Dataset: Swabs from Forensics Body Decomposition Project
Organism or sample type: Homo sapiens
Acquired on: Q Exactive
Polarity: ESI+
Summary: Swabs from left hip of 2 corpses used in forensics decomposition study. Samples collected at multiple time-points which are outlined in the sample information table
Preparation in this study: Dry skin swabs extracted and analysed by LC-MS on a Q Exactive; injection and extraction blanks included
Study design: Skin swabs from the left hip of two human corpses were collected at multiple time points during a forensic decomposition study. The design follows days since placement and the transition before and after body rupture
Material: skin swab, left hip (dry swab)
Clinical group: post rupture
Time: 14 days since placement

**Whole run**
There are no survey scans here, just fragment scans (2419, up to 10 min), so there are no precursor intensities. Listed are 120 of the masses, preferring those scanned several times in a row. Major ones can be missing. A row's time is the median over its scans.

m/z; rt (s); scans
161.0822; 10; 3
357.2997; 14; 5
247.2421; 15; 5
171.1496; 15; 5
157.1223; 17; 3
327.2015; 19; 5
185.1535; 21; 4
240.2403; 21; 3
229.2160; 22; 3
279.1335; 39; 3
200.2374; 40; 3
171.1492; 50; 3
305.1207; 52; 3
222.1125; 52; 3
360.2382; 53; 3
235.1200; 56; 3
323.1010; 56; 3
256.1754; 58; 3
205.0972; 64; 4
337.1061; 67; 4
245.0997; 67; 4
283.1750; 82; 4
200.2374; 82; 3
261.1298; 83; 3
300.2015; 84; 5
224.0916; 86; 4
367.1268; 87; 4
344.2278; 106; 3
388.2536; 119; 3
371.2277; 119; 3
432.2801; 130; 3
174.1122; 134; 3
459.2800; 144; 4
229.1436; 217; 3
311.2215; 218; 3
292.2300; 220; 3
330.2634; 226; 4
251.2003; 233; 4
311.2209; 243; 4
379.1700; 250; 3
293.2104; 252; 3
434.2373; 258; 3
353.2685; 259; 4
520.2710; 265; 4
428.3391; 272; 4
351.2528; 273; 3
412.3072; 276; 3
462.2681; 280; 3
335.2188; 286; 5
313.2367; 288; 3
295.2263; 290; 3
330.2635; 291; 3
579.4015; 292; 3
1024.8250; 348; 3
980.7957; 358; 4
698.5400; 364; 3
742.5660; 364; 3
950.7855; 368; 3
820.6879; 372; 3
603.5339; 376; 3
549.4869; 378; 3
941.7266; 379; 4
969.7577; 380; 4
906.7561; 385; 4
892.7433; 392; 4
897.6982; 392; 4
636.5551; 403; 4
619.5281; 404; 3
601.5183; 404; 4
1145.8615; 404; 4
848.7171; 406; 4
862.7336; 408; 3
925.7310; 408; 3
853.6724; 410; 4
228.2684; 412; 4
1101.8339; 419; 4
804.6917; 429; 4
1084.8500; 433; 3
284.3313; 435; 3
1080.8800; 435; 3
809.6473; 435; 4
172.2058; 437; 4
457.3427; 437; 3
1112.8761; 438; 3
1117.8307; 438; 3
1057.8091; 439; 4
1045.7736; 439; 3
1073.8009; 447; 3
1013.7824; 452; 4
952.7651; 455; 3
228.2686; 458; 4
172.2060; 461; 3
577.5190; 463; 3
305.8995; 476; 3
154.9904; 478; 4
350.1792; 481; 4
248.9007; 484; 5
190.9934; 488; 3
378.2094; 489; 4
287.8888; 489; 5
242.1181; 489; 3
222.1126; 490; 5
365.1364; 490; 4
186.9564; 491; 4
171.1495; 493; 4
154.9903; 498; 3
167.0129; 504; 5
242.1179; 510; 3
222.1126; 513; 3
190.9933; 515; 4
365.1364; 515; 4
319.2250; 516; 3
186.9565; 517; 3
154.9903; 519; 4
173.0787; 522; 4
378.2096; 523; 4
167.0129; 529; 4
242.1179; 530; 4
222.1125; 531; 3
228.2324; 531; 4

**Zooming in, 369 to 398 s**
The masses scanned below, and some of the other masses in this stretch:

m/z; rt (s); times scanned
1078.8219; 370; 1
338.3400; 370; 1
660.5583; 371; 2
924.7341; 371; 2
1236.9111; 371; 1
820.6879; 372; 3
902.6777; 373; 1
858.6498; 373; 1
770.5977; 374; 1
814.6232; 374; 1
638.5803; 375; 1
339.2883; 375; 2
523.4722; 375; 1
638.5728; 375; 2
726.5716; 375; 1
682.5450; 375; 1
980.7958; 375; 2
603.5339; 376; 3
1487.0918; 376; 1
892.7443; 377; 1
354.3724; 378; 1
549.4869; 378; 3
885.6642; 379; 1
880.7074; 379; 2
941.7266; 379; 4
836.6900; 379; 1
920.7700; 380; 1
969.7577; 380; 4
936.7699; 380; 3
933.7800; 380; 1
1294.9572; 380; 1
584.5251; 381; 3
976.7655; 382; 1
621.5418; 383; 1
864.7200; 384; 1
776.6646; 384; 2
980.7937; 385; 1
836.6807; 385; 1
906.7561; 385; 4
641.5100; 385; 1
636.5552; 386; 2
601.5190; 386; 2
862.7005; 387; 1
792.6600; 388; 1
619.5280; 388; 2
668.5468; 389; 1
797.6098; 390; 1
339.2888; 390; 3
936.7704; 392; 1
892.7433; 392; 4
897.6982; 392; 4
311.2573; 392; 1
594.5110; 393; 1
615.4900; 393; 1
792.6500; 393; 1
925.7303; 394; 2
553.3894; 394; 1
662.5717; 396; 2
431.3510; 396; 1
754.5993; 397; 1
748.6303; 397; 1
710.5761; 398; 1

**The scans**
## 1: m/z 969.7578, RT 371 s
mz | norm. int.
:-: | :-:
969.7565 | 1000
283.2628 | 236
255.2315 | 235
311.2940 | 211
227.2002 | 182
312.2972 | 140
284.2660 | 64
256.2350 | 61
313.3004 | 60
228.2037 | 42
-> Unknown.

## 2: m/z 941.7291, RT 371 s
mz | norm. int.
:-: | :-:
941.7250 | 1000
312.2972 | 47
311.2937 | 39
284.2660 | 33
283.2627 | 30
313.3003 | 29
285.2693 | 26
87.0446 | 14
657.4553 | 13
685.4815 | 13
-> Tentative composition C52H102NaO12+.

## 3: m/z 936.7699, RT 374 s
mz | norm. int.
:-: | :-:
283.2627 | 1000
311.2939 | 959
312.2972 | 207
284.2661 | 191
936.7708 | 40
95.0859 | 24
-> Likely CCCCCCCCCCCCCCCCCC(=O)OCCOCCOCCOCCOCCOCCOCCOCCOCCOC(=O)CCCCCCCCCCCCCCC or a close isomer (C52H102O12, [M+NH4]+).
Peak assignments:
936.7708: C52H106NO12+ precursor
311.2939: C20H39O2+
283.2627: C18H35O2+

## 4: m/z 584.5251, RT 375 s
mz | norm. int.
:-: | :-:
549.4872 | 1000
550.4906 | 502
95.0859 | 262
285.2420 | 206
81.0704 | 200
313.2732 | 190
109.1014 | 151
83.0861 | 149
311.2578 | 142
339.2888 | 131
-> C35H70NO5+; most likely C35H66O5 as [M+NH4]+. No structure assigned. Likely class: Glycerolipids.
Peak assignments:
549.4872: C35H65O4+ (loss of H2O + NH3)
339.2888: C21H39O3+
313.2732: C19H37O3+
311.2578: C19H35O3+
285.2420: C17H33O3+
109.1014: C8H13+
95.0859: C7H11+
83.0861: C6H11+
81.0704: C6H9+

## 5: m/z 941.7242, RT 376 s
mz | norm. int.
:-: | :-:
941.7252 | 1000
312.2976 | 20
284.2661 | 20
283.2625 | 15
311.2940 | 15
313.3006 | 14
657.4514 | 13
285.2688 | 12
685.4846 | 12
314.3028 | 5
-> Elutes with scan 3, and the two masses fit one molecule, C52H102O12, as [M+NH4]+ there and [M+Na]+ here. That would make the ion C52H102NaO12+.

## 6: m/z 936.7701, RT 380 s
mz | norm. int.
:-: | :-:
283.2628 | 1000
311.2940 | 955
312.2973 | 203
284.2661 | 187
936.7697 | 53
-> Likely CCCCCCCCCCCCCCCCCC(=O)OCCOCCOCCOCCOCCOCCOCCOCCOCCOC(=O)CCCCCCCCCCCCCCC or a close isomer (C52H102O12, [M+NH4]+). Likely class: Glycerolipids.
Peak assignments:
936.7697: C52H106NO12+ precursor
311.2940: C20H39O2+
283.2628: C18H35O2+

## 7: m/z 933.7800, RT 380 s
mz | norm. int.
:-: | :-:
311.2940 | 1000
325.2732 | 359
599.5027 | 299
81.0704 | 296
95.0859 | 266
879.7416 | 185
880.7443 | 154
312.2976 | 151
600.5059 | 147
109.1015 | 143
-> Low-mass fragments fit 109.1015 C8H13+, 95.0859 C7H11+, 81.0704 C6H9+.

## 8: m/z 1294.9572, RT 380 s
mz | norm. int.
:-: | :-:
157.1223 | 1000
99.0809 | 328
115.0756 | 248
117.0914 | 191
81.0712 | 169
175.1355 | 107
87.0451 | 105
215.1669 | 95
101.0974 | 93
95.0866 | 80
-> Low-mass fragments fit 117.0914 C6H13O2+, 115.0756 C6H11O2+, 99.0809 C6H11O+.

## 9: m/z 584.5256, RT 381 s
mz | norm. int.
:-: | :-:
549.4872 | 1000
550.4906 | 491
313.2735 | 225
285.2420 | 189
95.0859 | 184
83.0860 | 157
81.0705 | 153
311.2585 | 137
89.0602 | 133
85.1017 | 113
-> DG 32:1, C35H66O5, [M+NH4]+; diacylglycerol by its class-specific fragments.
Peak assignments:
549.4872: C35H65O4+ (loss of H2O + NH3)
313.2735: C19H37O3+
311.2585: C19H35O3+
285.2420: C17H33O3+
95.0859: C7H11+
85.1017: C6H13+
83.0860: C6H11+
81.0705: C6H9+

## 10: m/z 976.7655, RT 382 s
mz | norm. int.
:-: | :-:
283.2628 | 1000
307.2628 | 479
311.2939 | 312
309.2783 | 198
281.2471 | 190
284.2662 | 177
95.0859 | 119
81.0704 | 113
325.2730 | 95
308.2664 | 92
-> Low-mass fragments fit 95.0859 C7H11+, 81.0704 C6H9+.

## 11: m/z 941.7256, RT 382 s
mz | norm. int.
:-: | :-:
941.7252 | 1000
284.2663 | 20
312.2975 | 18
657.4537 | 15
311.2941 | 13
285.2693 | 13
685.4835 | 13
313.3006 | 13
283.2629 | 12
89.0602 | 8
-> Elutes with scan 3, and the two masses fit one molecule, C52H102O12, as [M+NH4]+ there and [M+Na]+ here. So this ion is probably C52H102NaO12+.

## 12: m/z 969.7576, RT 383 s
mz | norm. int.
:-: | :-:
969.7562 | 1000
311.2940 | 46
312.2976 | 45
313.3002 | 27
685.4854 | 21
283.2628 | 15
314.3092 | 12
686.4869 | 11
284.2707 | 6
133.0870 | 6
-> Not annotated.

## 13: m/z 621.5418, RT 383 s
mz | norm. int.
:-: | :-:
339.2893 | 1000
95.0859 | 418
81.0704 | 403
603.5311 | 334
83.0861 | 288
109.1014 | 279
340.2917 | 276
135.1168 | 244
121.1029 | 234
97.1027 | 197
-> Tentative composition C39H73O5+.
Peak assignments:
339.2893: C21H39O3+
135.1168: C10H15+
109.1014: C8H13+
95.0859: C7H11+
83.0861: C6H11+
81.0704: C6H9+

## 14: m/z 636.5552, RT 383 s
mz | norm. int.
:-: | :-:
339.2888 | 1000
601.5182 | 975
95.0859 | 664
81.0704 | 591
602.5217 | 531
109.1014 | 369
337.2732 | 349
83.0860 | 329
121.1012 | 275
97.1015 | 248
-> The fragments point to diacylglycerol: DG 18:1_18:2, C39H70O5, [M+NH4]+. Double-bond positions are not determined.
Peak assignments:
601.5182: C39H69O4+ (loss of H2O + NH3)
339.2888: C21H39O3+
337.2732: C21H37O3+
109.1014: C8H13+
97.1015: C7H13+
95.0859: C7H11+
83.0860: C6H11+
81.0704: C6H9+

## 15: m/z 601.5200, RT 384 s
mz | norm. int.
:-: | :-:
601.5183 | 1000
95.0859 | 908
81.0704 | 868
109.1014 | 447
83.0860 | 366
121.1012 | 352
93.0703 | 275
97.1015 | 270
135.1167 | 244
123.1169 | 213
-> Elutes with scan 14, and the two masses fit one molecule, C39H70O5, as [M+NH4]+ there and [M+H-H2O]+ here. So this ion is probably C39H69O4+.
Peak assignments:
601.5183: C39H69O4+ precursor
135.1167: C10H15+
123.1169: C9H15+
109.1014: C8H13+
97.1015: C7H13+
95.0859: C7H11+
93.0703: C7H9+
83.0860: C6H11+
81.0704: C6H9+

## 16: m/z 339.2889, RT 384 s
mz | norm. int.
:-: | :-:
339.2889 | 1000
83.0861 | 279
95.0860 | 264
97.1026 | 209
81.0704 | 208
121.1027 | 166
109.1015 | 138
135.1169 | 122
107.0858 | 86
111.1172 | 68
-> The ion is C21H39O3+. Likely class: Glycerolipids. May be an in-source fragment.
Peak assignments:
339.2889: C21H39O3+ precursor
135.1169: C10H15+
111.1172: C8H15+
109.1015: C8H13+
107.0858: C8H11+
95.0860: C7H11+
83.0861: C6H11+
81.0704: C6H9+

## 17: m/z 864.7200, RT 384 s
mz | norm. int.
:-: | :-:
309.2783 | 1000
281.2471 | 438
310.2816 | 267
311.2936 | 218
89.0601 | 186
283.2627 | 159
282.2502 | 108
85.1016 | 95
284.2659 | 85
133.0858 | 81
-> Low-mass fragments fit 89.0601 C4H9O2+, 85.1016 C6H13+. Often a marker: 89.0601 (polyethylene glycol unit); isomers are possible.

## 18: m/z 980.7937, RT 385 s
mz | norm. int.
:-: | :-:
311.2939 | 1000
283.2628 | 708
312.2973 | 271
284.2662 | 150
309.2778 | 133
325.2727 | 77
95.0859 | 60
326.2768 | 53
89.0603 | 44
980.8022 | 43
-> [M+NH4]+ of C54H106O13; a weak lead is CCCCCCCCCCCCCCCCCC(=O)OCCOCCOCCOCCOCCOCCOCCOCCOCCOCCOC(=O)CCCCCCCCCCCCCCC or something close to it. Likely class: Glycerolipids.
Peak assignments:
980.8022: C54H110NO13+ precursor
325.2727: C20H37O3+
311.2939: C20H39O2+
309.2778: C20H37O2+
283.2628: C18H35O2+
95.0859: C7H11+

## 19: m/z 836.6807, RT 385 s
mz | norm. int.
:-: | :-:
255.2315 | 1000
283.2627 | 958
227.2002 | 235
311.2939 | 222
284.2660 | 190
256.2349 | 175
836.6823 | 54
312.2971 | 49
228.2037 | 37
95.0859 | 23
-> [M+NH4]+ of C46H90O11; a weak lead is CCCCCCCCCCCCCCCCCC(=O)OCCOCCOCCOCCOCCOCCOCCOCCOC(=O)CCCCCCCCCCC or something close to it.
Peak assignments:
836.6823: C46H94NO11+ precursor
311.2939: C20H39O2+
283.2627: C18H35O2+
255.2315: C16H31O2+
227.2002: C14H27O2+

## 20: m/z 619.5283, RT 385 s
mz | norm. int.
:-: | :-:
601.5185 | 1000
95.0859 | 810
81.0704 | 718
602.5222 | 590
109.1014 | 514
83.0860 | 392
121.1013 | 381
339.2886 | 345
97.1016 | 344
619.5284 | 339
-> Comes out with scan 14, and the two masses fit one molecule, C39H70O5, as [M+NH4]+ there and [M+H]+ here. That would make the ion C39H71O5+.
Peak assignments:
619.5284: C39H71O5+ precursor
601.5185: C39H69O4+ (loss of H2O)
339.2886: C21H39O3+
109.1014: C8H13+
97.1016: C7H13+
95.0859: C7H11+
83.0860: C6H11+
81.0704: C6H9+

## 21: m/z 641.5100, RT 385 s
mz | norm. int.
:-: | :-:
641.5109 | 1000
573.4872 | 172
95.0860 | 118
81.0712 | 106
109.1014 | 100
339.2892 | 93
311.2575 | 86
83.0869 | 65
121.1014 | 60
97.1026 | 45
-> Elutes with scan 14, and the two masses fit one molecule, C39H70O5, as [M+NH4]+ there and [M+Na]+ here. That would make the ion C39H70NaO5+.
Peak assignments:
641.5109: C39H70NaO5+ precursor
109.1014: C8H13+
95.0860: C7H11+

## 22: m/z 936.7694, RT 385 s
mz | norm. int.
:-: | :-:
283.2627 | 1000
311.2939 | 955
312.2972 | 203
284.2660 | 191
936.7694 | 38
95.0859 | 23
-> Likely CCCCCCCCCCCCCCCCCC(=O)OCCOCCOCCOCCOCCOCCOCCOCCOCCOC(=O)CCCCCCCCCCCCCCC or a close isomer (C52H102O12, [M+NH4]+).
Peak assignments:
936.7694: C52H106NO12+ precursor
311.2939: C20H39O2+
283.2627: C18H35O2+

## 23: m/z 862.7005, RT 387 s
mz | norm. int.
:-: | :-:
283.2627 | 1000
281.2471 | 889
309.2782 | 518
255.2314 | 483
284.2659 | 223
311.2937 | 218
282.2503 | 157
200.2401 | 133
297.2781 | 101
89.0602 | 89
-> Low-mass fragments fit 89.0602 C4H9O2+.

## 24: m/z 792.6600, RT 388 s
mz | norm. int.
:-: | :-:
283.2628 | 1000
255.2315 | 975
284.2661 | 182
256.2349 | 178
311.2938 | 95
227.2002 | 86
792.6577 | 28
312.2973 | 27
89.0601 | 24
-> [M+NH4]+ of C44H86O10; a weak lead is CCCCCCCCCCCCCCCCCC(=O)OCCOCCOCCOCCOCCOCCOCCOC(=O)CCCCCCCCCCC or something close to it. Likely class: Glycerolipids.
Peak assignments:
792.6577: C44H90NO10+ precursor
311.2938: C20H39O2+
283.2628: C18H35O2+
255.2315: C16H31O2+
227.2002: C14H27O2+

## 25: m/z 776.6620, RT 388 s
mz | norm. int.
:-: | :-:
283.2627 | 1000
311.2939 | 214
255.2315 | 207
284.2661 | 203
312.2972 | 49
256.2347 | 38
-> Tentative composition C44H90NO9+.
Peak assignments:
311.2939: C20H39O2+
283.2627: C18H35O2+
255.2315: C16H31O2+
Ranked candidates for C44H86O9 [M+NH4]+:
CCCCCCCCCCCCCCCC(=O)OCCOCCOCCOCCOCCOCCOC(=O)CCCCCCCCCCCCCCC: 45%
something else: 55%

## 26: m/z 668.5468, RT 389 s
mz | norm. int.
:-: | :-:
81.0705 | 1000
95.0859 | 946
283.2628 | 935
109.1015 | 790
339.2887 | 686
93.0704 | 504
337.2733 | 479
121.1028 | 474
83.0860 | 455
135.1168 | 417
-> Tentative composition C39H74NO7+.
Peak assignments:
339.2887: C21H39O3+
337.2733: C21H37O3+
283.2628: C18H35O2+
135.1168: C10H15+
109.1015: C8H13+
95.0859: C7H11+
93.0704: C7H9+
83.0860: C6H11+
81.0705: C6H9+

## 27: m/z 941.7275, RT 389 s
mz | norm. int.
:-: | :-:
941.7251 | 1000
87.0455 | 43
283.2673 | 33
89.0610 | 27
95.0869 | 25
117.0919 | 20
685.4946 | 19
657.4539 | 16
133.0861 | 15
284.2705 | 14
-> This mass peaks at the same time as that of scan 3, and the two masses fit one molecule, C52H102O12, as [M+NH4]+ there and [M+Na]+ here. That would make the ion C52H102NaO12+.

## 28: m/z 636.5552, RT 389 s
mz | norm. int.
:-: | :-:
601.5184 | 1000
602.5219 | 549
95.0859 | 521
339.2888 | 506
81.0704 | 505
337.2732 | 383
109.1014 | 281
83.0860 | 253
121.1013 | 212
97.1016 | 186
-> diacylglycerol; DG 18:1_18:2; C39H70O5; [M+NH4]+.
Peak assignments:
601.5184: C39H69O4+ (loss of H2O + NH3)
339.2888: C21H39O3+
337.2732: C21H37O3+
109.1014: C8H13+
97.1016: C7H13+
95.0859: C7H11+
83.0860: C6H11+
81.0704: C6H9+

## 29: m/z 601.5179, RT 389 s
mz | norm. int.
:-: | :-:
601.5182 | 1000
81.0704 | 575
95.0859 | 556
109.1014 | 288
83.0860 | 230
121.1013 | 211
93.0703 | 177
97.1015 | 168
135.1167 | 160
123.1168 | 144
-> Appears at about the same time as scan 14, and together they fit one molecule, C39H70O5, as [M+NH4]+ there and [M+H-H2O]+ here. That would make the ion C39H69O4+.
Peak assignments:
601.5182: C39H69O4+ precursor
135.1167: C10H15+
123.1168: C9H15+
109.1014: C8H13+
97.1015: C7H13+
95.0859: C7H11+
93.0703: C7H9+
83.0860: C6H11+
81.0704: C6H9+

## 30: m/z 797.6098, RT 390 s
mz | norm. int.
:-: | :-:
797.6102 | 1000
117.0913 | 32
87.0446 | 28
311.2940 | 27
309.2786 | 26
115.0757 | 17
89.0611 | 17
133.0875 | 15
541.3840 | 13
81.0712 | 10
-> [M+Na]+ of C44H86O10; a weak lead is CCCCCCCCCCCCCCCCCC(=O)OCCOCCOCCOCCOCCOCCOCCOC(=O)CCCCCCCCCCC or something close to it. Likely class: Glycerolipids. Another ion of the same compound would help confirm this.
Peak assignments:
797.6102: C44H86NaO10+ precursor
311.2940: C20H39O2+
117.0913: C6H13O2+
115.0757: C6H11O2+
87.0446: C4H7O2+

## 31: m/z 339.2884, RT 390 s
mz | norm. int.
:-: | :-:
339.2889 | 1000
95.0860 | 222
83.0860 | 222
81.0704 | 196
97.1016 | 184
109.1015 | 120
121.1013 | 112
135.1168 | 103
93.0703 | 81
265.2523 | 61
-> The ion is C21H39O3+. Likely class: Glycerolipids. May be an in-source fragment.
Peak assignments:
339.2889: C21H39O3+ precursor
265.2523: C18H33O+ (loss of C3H6O2)
135.1168: C10H15+
109.1015: C8H13+
97.1016: C7H13+
95.0860: C7H11+
93.0703: C7H9+
83.0860: C6H11+
81.0704: C6H9+

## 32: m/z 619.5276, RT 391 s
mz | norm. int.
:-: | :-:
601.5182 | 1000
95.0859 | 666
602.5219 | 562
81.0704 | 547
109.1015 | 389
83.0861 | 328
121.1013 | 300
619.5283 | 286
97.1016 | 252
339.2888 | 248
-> Appears at about the same time as scan 14, and the two masses fit one molecule, C39H70O5, as [M+NH4]+ there and [M+H]+ here. That would make the ion C39H71O5+.
Peak assignments:
619.5283: C39H71O5+ precursor
601.5182: C39H69O4+ (loss of H2O)
339.2888: C21H39O3+
109.1015: C8H13+
97.1016: C7H13+
95.0859: C7H11+
83.0861: C6H11+
81.0704: C6H9+

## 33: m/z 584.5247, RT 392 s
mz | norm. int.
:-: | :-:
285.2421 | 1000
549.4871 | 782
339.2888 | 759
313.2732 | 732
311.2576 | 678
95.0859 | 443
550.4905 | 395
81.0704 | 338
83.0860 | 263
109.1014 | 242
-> [M+NH4]+ of DG 32:1, C35H66O5 (rule-based lipid annotation).
Peak assignments:
549.4871: C35H65O4+ (loss of H2O + NH3)
339.2888: C21H39O3+
313.2732: C19H37O3+
311.2576: C19H35O3+
285.2421: C17H33O3+
109.1014: C8H13+
95.0859: C7H11+
83.0860: C6H11+
81.0704: C6H9+

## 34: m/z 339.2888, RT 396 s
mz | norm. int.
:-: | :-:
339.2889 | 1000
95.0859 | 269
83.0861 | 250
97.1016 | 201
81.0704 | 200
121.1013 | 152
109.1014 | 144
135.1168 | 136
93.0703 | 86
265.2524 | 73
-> The ion is C21H39O3+.
Peak assignments:
339.2889: C21H39O3+ precursor
265.2524: C18H33O+ (loss of C3H6O2)
135.1168: C10H15+
109.1014: C8H13+
97.1016: C7H13+
95.0859: C7H11+
93.0703: C7H9+
83.0861: C6H11+
81.0704: C6H9+

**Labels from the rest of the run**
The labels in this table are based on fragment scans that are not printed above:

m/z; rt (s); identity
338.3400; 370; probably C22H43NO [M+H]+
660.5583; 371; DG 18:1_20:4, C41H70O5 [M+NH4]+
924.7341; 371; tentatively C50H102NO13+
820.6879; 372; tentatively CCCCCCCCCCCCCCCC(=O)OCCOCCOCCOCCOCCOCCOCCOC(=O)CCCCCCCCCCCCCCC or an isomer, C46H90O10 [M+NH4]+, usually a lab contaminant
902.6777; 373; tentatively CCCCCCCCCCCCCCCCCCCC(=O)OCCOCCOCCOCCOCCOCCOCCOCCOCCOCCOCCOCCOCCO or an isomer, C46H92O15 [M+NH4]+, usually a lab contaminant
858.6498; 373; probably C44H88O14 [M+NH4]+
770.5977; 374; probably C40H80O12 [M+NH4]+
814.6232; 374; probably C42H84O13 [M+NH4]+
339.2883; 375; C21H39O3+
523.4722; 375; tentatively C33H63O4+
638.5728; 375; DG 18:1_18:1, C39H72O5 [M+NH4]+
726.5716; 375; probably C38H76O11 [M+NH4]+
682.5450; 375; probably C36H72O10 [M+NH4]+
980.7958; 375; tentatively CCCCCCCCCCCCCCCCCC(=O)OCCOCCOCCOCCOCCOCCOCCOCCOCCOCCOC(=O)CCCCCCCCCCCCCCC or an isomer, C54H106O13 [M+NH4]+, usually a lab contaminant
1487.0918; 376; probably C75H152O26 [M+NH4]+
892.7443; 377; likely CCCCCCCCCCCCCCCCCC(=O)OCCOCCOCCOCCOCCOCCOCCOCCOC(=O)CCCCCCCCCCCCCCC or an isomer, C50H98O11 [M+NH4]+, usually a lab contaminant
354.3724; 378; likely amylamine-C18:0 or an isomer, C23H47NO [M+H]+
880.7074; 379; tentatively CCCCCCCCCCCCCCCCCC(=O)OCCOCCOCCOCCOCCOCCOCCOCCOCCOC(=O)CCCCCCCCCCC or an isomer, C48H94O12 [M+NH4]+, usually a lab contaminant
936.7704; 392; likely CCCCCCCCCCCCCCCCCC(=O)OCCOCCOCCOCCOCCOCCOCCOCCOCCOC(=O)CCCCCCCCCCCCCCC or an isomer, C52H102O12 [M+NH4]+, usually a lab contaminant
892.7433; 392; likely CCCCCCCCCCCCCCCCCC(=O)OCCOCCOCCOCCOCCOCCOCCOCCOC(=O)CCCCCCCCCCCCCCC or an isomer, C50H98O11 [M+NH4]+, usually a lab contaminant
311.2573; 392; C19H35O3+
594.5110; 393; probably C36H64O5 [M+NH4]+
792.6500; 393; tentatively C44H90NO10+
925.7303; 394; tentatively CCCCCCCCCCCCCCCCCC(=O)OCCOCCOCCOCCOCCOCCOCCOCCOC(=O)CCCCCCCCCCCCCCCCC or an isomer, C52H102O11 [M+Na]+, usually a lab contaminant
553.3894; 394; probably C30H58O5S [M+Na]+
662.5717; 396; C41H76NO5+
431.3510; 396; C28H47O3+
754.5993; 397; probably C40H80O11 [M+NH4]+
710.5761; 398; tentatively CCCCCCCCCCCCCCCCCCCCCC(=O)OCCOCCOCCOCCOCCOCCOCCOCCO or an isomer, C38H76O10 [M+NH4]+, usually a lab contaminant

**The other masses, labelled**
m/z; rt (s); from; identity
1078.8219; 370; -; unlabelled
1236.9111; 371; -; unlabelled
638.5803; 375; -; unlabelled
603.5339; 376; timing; probably [M+H-H2O]+ of the molecule that gives 638.5728 (DG 18:1_18:1)
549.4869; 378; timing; probably [M+H-H2O]+ of the molecule that gives 584.5251 (DG 32:1)
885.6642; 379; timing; probably [M+Na]+ of the molecule that gives 880.7074 (C48H94O12), usually a lab contaminant
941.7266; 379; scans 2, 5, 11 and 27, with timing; probably [M+Na]+ of the molecule that gives 936.7699 (C52H102O12), usually a lab contaminant
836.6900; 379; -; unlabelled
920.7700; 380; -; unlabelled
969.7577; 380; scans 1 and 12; unlabelled
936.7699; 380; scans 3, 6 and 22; likely CCCCCCCCCCCCCCCCCC(=O)OCCOCCOCCOCCOCCOCCOCCOCCOCCOC(=O)CCCCCCCCCCCCCCC or an isomer, C52H102O12 [M+NH4]+, usually a lab contaminant
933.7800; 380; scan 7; unlabelled
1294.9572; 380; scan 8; unlabelled
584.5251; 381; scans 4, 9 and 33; DG 32:1, C35H66O5 [M+NH4]+
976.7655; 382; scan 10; unlabelled
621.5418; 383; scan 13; tentatively C39H73O5+
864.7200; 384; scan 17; unlabelled
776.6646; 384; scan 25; tentatively C44H90NO9+
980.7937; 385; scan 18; tentatively CCCCCCCCCCCCCCCCCC(=O)OCCOCCOCCOCCOCCOCCOCCOCCOCCOCCOC(=O)CCCCCCCCCCCCCCC or an isomer, C54H106O13 [M+NH4]+, usually a lab contaminant
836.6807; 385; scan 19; tentatively CCCCCCCCCCCCCCCCCC(=O)OCCOCCOCCOCCOCCOCCOCCOCCOC(=O)CCCCCCCCCCC or an isomer, C46H90O11 [M+NH4]+, usually a lab contaminant
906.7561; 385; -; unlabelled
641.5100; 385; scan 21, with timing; probably [M+Na]+ of the molecule that gives 636.5552 (DG 18:1_18:2)
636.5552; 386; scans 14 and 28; DG 18:1_18:2, C39H70O5 [M+NH4]+
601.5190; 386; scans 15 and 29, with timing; probably [M+H-H2O]+ of the molecule that gives 636.5552 (DG 18:1_18:2)
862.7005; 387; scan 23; unlabelled
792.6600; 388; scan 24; tentatively CCCCCCCCCCCCCCCCCC(=O)OCCOCCOCCOCCOCCOCCOCCOC(=O)CCCCCCCCCCC or an isomer, C44H86O10 [M+NH4]+, usually a lab contaminant
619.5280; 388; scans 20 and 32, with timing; probably [M+H]+ of the molecule that gives 636.5552 (DG 18:1_18:2)
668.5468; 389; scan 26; tentatively C39H74NO7+
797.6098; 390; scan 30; tentatively CCCCCCCCCCCCCCCCCC(=O)OCCOCCOCCOCCOCCOCCOCCOC(=O)CCCCCCCCCCC or an isomer, C44H86O10 [M+Na]+, usually a lab contaminant
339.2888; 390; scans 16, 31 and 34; C21H39O3+
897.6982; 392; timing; probably [M+Na]+ of the molecule that gives 892.7433 (C50H98O11), usually a lab contaminant
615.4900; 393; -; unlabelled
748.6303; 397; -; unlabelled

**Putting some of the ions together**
- At 375 s, 2 masses probably come from one molecule, DG 18:1_18:1 (C39H72O5): 638.5728 [M+NH4]+ and 603.5339 [M+H-H2O]+.
- At 379 s, 2 masses probably come from one molecule, tentatively CCCCCCCCCCCCCCCCCC(=O)OCCOCCOCCOCCOCCOCCOCCOCCOCCOC(=O)CCCCCCCCCCC or an isomer (C48H94O12), usually a lab contaminant: 880.7074 [M+NH4]+ and 885.6642 [M+Na]+.
- At 380 s, 2 masses probably come from one molecule, likely CCCCCCCCCCCCCCCCCC(=O)OCCOCCOCCOCCOCCOCCOCCOCCOCCOC(=O)CCCCCCCCCCCCCCC or an isomer (C52H102O12), usually a lab contaminant: 936.7699 [M+NH4]+ and 941.7266 [M+Na]+.
- At 381 s, 2 masses probably come from one molecule, DG 32:1 (C35H66O5): 584.5251 [M+NH4]+ and 549.4869 [M+H-H2O]+.
- At 386 s, 4 masses probably come from one molecule, DG 18:1_18:2 (C39H70O5): 636.5552 [M+NH4]+, 619.5280 [M+H]+, 641.5100 [M+Na]+ and 601.5190 [M+H-H2O]+.
- At 392 s, 2 masses probably come from one molecule, likely CCCCCCCCCCCCCCCCCC(=O)OCCOCCOCCOCCOCCOCCOCCOCCOC(=O)CCCCCCCCCCCCCCC or an isomer (C50H98O11), usually a lab contaminant: 892.7433 [M+NH4]+ and 897.6982 [M+Na]+.